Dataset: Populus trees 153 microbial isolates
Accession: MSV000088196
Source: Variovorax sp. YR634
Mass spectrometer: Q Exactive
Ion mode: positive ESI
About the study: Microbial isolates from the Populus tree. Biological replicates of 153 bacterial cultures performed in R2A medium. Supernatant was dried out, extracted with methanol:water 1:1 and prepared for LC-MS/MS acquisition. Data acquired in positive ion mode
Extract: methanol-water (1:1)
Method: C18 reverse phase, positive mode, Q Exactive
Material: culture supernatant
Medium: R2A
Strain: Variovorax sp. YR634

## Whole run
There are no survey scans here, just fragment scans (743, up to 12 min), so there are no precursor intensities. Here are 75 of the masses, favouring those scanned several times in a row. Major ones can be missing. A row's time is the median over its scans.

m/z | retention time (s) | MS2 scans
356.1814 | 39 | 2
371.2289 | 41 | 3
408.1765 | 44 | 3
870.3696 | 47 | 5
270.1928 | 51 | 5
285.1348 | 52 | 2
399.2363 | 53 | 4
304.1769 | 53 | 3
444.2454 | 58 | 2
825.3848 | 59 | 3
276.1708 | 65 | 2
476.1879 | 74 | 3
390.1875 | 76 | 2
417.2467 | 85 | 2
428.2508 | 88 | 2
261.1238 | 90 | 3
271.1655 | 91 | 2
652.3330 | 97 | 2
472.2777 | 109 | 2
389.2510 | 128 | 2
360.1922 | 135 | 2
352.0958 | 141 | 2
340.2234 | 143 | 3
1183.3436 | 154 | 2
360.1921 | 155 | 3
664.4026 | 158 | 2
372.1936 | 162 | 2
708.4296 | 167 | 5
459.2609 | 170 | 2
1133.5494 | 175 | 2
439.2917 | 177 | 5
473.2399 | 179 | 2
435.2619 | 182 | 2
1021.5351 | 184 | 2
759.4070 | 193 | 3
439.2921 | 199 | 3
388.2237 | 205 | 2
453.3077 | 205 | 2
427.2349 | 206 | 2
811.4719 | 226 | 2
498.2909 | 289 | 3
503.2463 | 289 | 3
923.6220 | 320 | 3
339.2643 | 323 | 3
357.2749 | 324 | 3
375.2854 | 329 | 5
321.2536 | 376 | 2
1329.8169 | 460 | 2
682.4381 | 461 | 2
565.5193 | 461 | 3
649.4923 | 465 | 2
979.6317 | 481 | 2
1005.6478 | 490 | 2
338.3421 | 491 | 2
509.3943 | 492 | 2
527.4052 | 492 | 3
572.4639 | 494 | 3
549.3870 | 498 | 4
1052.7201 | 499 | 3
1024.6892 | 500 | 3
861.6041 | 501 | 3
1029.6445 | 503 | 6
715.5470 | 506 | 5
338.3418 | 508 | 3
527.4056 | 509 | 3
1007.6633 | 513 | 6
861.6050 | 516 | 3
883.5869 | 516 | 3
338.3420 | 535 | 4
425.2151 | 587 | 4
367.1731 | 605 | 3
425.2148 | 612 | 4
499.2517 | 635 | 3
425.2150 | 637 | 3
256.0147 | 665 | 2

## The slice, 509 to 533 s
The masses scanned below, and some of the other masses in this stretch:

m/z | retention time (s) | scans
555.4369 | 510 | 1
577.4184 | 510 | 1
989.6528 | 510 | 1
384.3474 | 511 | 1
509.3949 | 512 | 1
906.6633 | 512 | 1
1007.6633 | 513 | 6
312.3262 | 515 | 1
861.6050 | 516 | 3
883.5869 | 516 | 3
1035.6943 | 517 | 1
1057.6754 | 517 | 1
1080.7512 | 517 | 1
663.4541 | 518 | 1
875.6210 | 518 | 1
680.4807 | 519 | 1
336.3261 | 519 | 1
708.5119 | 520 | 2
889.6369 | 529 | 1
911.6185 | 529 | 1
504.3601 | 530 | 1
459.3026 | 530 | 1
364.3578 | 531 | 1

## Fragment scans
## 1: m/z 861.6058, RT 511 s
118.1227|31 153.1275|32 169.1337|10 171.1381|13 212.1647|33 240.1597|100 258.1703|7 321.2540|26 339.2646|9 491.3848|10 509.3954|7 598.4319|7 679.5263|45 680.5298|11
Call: Tentatively CCCCCCCC(CC(=O)NC(CO)C(=O)NC(CO)CC(C)C)OC(=O)CC(CCCCCCC)OC(=O)CC(CCCCCCC)OC1OC(C)C(O)C(O)C1O or a related isomer (C45H84N2O13, [M+H]+). Estimated probability 0.51.
Possible structures for C45H84N2O13 [M+H]+ (probability): CCCCCCCC(CC(=O)NC(CO)C(=O)NC(CO)CC(C)C)OC(=O)CC(CCCCCCC)OC(=O)CC(CCCCCCC)OC1OC(C)C(O)C(O)C1O, p=11%; not listed, p=89%

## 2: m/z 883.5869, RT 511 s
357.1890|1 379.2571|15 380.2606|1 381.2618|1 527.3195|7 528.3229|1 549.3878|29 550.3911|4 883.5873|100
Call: Comes out with scan 1, and together they fit one molecule, C45H84N2O13, as [M+H]+ there and [M+Na]+ here. Tentatively CCCCCCCC(CC(=O)NC(CO)C(=O)NC(CO)CC(C)C)OC(=O)CC(CCCCCCC)OC(=O)CC(CCCCCCC)OC1OC(C)C(O)C(O)C1O or a related isomer (C45H84N2O13, [M+Na]+). Estimated probability 0.51.
Possible structures for C45H84N2O13 [M+Na]+ (probability): CCCCCCCC(CC(=O)NC(CO)C(=O)NC(CO)CC(C)C)OC(=O)CC(CCCCCCC)OC(=O)CC(CCCCCCC)OC1OC(C)C(O)C(O)C1O, p=26%; not listed, p=74%

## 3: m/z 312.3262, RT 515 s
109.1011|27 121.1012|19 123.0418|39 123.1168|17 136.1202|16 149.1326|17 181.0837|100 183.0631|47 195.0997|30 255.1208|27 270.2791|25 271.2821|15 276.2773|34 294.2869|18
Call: Losses from the precursor: C3H6 to 270.2791. Small ions: 109.1011 C8H13+. No formula scored well. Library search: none.

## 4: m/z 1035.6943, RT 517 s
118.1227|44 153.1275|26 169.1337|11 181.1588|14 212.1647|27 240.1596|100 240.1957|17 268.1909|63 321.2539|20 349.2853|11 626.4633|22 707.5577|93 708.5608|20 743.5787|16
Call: Ion C53H99N2O17+, likely [M+H]+ of C53H98N2O17; structure open. Estimated probability 0.72.

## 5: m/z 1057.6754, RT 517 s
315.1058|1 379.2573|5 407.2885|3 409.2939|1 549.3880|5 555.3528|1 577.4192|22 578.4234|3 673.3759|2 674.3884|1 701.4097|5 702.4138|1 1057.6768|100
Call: Comes out with scan 4, and the two masses fit one molecule, C53H98N2O17, as [M+H]+ there and [M+Na]+ here. The ion is then C53H98N2NaO17+.

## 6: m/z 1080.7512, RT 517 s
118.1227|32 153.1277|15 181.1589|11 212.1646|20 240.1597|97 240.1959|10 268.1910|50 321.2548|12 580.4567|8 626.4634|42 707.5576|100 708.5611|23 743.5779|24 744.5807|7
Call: Small ions: 153.1277 C10H17O+, 118.1227 C6H16NO+. No formula scored well. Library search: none.

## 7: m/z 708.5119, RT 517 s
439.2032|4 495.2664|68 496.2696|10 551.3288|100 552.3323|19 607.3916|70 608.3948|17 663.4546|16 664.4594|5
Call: Losses from the precursor: C2H7N to 663.4546. Candidate ion formulas, none certain: C44H71NO4P+, score 0.13. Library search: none.

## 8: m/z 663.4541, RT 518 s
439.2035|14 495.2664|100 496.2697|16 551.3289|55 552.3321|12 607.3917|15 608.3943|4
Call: Losses from the precursor: C4H8 to 607.3917. [M+H]+ of C42H63O4P, probably Tris(2,4-di-tert-butylphenyl)phosphate, CC(C)(C)c1ccc(OP(=O)(Oc2ccc(C(C)(C)C)cc2C(C)(C)C)Oc2ccc(C(C)(C)C)cc2C(C)(C)C)c(C(C)(C)C)c1. Estimated probability 0.83. Class: Organic phosphoric acids and derivatives.
Possible structures for C42H63O4P [M+H]+ (probability): Tris(2,4-di-tert-butylphenyl)phosphate, CC(C)(C)c1ccc(OP(=O)(Oc2ccc(C(C)(C)C)cc2C(C)(C)C)Oc2ccc(C(C)(C)C)cc2C(C)(C)C)c(C(C)(C)C)c1, p=83%; not listed, p=17%

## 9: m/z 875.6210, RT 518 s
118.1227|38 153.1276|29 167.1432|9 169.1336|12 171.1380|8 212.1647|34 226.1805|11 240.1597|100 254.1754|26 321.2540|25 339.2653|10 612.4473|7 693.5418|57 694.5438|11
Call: Tentatively CCCCCCCC(COC1OC(C)C(O)C(O)C1O)CC(=O)OC(CCCCCCC)CC(=O)OC(CCCCCCC)CC(=O)NC(CO)C(=O)NC(CO)CC(C)C or a related isomer (C46H86N2O13, [M+H]+). Estimated probability 0.50.

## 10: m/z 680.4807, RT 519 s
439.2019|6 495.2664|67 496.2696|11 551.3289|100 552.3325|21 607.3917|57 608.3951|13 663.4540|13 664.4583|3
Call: Elutes with scan 8, and the two masses fit one molecule, C42H63O4P, as [M+H]+ there and [M+NH4]+ here. Losses from the precursor: NH3 to 663.4540. [M+NH4]+ of C42H63O4P, probably Tris(2,4-di-tert-butylphenyl)phosphate, CC(C)(C)c1ccc(OP(=O)(Oc2ccc(C(C)(C)C)cc2C(C)(C)C)Oc2ccc(C(C)(C)C)cc2C(C)(C)C)c(C(C)(C)C)c1. Estimated probability 0.80. Class: Organic phosphoric acids and derivatives.
Possible structures for C42H63O4P [M+NH4]+ (probability): Tris(2,4-di-tert-butylphenyl)phosphate, CC(C)(C)c1ccc(OP(=O)(Oc2ccc(C(C)(C)C)cc2C(C)(C)C)Oc2ccc(C(C)(C)C)cc2C(C)(C)C)c(C(C)(C)C)c1, p=80%; not listed, p=20%

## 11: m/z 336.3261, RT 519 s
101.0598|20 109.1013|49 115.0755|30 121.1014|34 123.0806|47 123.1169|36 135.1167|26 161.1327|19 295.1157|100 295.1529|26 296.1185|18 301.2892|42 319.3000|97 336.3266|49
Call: Losses from the precursor: NH3 to 319.3000, H2O + NH3 to 301.2892. Composition C22H42NO+; not identified further. Estimated probability 0.96.

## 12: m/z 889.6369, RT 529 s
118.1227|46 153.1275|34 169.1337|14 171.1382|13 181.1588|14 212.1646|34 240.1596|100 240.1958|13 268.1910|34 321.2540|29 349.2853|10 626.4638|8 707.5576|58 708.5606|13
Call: Ion C47H89N2O13+, likely [M+H]+ of C47H88N2O13; structure open. Estimated probability 0.79.

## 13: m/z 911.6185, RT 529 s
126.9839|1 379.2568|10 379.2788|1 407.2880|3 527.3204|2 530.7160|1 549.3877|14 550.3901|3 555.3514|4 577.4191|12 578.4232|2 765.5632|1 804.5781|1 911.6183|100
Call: Comes out with scan 12, and the two masses fit one molecule, C47H88N2O13, as [M+H]+ there and [M+Na]+ here. The ion is then C47H88N2NaO13+.

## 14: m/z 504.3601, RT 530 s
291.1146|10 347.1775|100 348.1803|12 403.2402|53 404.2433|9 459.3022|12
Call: Losses from the precursor: C2H7N to 459.3022. Candidate ion formulas, none certain: C30H51NO3P+, score 0.13. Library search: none.

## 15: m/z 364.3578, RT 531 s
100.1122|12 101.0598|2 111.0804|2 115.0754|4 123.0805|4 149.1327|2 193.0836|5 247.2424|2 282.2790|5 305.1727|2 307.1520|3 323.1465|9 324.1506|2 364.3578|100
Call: Ion C24H46NO+, likely [M+H]+ of C24H45NO; structure open.

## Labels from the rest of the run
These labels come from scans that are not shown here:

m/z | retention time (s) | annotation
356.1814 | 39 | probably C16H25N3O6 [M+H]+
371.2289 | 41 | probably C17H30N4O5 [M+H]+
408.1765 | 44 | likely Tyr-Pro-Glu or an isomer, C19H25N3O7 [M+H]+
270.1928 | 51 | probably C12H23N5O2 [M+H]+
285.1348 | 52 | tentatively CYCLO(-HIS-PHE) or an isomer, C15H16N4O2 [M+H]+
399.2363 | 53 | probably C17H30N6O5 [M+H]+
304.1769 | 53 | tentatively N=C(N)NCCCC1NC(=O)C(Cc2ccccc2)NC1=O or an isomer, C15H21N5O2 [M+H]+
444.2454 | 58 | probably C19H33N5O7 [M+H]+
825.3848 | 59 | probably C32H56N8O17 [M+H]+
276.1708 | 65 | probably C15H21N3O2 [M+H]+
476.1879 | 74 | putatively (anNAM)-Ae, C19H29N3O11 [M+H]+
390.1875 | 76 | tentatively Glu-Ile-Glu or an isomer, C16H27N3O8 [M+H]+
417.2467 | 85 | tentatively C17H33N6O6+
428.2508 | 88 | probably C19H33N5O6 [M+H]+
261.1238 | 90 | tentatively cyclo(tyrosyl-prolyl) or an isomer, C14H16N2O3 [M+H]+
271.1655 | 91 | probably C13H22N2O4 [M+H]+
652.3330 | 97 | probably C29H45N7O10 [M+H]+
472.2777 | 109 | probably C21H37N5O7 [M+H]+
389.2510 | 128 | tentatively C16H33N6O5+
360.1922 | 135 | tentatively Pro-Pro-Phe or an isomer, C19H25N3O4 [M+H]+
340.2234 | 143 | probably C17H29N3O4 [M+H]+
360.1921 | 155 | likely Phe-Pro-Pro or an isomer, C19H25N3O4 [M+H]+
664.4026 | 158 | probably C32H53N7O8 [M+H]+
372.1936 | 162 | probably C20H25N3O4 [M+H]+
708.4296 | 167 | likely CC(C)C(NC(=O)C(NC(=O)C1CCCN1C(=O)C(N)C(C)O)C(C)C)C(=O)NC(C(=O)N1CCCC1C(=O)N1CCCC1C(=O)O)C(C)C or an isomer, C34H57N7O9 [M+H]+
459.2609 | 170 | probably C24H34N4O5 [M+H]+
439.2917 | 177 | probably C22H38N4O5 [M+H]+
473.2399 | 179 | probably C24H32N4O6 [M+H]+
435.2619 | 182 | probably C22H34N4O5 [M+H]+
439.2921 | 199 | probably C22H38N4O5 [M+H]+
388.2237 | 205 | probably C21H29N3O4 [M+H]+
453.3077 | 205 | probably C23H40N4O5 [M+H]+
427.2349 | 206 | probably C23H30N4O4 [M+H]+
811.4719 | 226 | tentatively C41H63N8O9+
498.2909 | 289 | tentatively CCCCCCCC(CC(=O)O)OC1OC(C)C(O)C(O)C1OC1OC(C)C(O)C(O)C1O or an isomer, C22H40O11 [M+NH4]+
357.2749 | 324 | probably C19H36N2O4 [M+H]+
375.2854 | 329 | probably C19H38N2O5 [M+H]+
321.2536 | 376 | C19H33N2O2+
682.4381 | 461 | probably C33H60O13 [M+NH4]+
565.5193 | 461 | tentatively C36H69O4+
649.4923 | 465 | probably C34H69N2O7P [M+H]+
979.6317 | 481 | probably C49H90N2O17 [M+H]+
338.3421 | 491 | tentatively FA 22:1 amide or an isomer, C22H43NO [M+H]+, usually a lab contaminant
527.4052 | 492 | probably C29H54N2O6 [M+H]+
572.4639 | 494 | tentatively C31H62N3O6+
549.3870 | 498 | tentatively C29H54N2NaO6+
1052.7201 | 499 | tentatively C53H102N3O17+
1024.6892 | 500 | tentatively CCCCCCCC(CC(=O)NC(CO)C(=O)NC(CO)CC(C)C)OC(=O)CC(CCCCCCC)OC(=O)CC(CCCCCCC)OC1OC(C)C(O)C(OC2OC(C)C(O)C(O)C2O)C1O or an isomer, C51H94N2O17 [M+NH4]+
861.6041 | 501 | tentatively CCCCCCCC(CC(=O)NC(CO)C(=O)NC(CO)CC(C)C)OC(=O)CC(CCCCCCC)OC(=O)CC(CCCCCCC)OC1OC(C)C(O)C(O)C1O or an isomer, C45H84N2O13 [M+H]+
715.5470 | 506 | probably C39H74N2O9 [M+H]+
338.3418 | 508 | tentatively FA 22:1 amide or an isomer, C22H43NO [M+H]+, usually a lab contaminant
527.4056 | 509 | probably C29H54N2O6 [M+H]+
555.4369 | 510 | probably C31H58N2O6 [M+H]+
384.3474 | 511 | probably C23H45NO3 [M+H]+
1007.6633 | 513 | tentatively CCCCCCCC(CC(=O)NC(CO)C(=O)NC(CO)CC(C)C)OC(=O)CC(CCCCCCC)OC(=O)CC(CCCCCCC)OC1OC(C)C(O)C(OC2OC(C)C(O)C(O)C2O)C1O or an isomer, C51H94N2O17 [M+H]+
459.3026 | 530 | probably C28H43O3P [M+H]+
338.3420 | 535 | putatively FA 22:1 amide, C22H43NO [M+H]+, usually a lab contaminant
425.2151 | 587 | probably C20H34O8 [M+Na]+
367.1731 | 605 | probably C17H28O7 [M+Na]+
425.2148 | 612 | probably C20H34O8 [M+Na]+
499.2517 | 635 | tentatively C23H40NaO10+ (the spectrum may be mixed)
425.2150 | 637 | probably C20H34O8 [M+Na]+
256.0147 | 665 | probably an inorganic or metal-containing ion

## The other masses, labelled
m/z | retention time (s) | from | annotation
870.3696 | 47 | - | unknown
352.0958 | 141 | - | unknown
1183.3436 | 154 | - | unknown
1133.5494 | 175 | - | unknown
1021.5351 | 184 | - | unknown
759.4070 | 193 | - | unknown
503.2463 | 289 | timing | probably [M+Na]+ of the molecule that gives 498.2909 (C22H40O11)
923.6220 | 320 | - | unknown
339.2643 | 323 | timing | probably [M+H-H2O]+ of the molecule that gives 357.2749 (C19H36N2O4)
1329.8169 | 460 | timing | probably [2M+H]+ of the molecule that gives 682.4381 (C33H60O13)
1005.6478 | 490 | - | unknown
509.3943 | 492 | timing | probably [M+H-H2O]+ of the molecule that gives 527.4052 (C29H54N2O6)
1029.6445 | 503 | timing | probably [M+Na]+ of the molecule that gives 1024.6892 (C51H94N2O17)
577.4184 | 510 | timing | probably [M+Na]+ of the molecule that gives 555.4369 (C31H58N2O6)
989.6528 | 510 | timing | probably [M+H-H2O]+ of the molecule that gives 1007.6633 (C51H94N2O17)
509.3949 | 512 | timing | probably [M+H-H2O]+ of the molecule that gives 527.4056 (C29H54N2O6)
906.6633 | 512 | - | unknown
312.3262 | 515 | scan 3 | unknown
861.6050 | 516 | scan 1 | tentatively CCCCCCCC(CC(=O)NC(CO)C(=O)NC(CO)CC(C)C)OC(=O)CC(CCCCCCC)OC(=O)CC(CCCCCCC)OC1OC(C)C(O)C(O)C1O or an isomer, C45H84N2O13 [M+H]+
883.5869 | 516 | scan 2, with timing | probably [M+Na]+ of the molecule that gives 861.6050 (C45H84N2O13)
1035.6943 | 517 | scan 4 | probably C53H98N2O17 [M+H]+
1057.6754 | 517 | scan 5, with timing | probably [M+Na]+ of the molecule that gives 1035.6943 (C53H98N2O17)
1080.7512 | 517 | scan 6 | unknown
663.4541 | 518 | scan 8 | likely Tris(2,4-di-tert-butylphenyl)phosphate, C42H63O4P [M+H]+, usually a lab contaminant
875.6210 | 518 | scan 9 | tentatively CCCCCCCC(COC1OC(C)C(O)C(O)C1O)CC(=O)OC(CCCCCCC)CC(=O)OC(CCCCCCC)CC(=O)NC(CO)C(=O)NC(CO)CC(C)C or an isomer, C46H86N2O13 [M+H]+
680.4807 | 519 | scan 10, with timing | probably [M+NH4]+ of the molecule that gives 663.4541 (likely Tris(2,4-di-tert-butylphenyl)phosphate), usually a lab contaminant
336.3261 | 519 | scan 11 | C22H42NO+
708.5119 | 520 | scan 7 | unknown
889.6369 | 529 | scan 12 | probably C47H88N2O13 [M+H]+
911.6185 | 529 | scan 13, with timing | probably [M+Na]+ of the molecule that gives 889.6369 (C47H88N2O13)
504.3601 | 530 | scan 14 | unknown
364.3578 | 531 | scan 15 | probably C24H45NO [M+H]+

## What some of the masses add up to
- At 289 s, 2 masses probably come from one molecule, tentatively CCCCCCCC(CC(=O)O)OC1OC(C)C(O)C(O)C1OC1OC(C)C(O)C(O)C1O or an isomer (C22H40O11): 498.2909 [M+NH4]+ and 503.2463 [M+Na]+.
- At 324 s, 2 masses probably come from one molecule, C19H36N2O4: 357.2749 [M+H]+ and 339.2643 [M+H-H2O]+.
- At 461 s, 2 masses probably come from one molecule, C33H60O13: 682.4381 [M+NH4]+ and 1329.8169 [2M+H]+.
- At 492 s, 2 masses probably come from one molecule, C29H54N2O6: 527.4052 [M+H]+ and 509.3943 [M+H-H2O]+.
- At 500 s, 2 masses probably come from one molecule, tentatively CCCCCCCC(CC(=O)NC(CO)C(=O)NC(CO)CC(C)C)OC(=O)CC(CCCCCCC)OC(=O)CC(CCCCCCC)OC1OC(C)C(O)C(OC2OC(C)C(O)C(O)C2O)C1O or an isomer (C51H94N2O17): 1024.6892 [M+NH4]+ and 1029.6445 [M+Na]+.
- At 509 s, 2 masses probably come from one molecule, C29H54N2O6: 527.4056 [M+H]+ and 509.3949 [M+H-H2O]+.
- At 510 s, 2 masses probably come from one molecule, C31H58N2O6: 555.4369 [M+H]+ and 577.4184 [M+Na]+.
- At 513 s, 2 masses probably come from one molecule, tentatively CCCCCCCC(CC(=O)NC(CO)C(=O)NC(CO)CC(C)C)OC(=O)CC(CCCCCCC)OC(=O)CC(CCCCCCC)OC1OC(C)C(O)C(OC2OC(C)C(O)C(O)C2O)C1O or an isomer (C51H94N2O17): 1007.6633 [M+H]+ and 989.6528 [M+H-H2O]+.
- At 516 s, 2 masses probably come from one molecule, tentatively CCCCCCCC(CC(=O)NC(CO)C(=O)NC(CO)CC(C)C)OC(=O)CC(CCCCCCC)OC(=O)CC(CCCCCCC)OC1OC(C)C(O)C(O)C1O or an isomer (C45H84N2O13): 861.6050 [M+H]+ and 883.5869 [M+Na]+.
- At 517 s, 2 masses probably come from one molecule, C53H98N2O17: 1035.6943 [M+H]+ and 1057.6754 [M+Na]+.
- At 518 s, 2 masses probably come from one molecule, likely Tris(2,4-di-tert-butylphenyl)phosphate (C42H63O4P), usually a lab contaminant: 663.4541 [M+H]+ and 680.4807 [M+NH4]+.
- At 529 s, 2 masses probably come from one molecule, C47H88N2O13: 889.6369 [M+H]+ and 911.6185 [M+Na]+.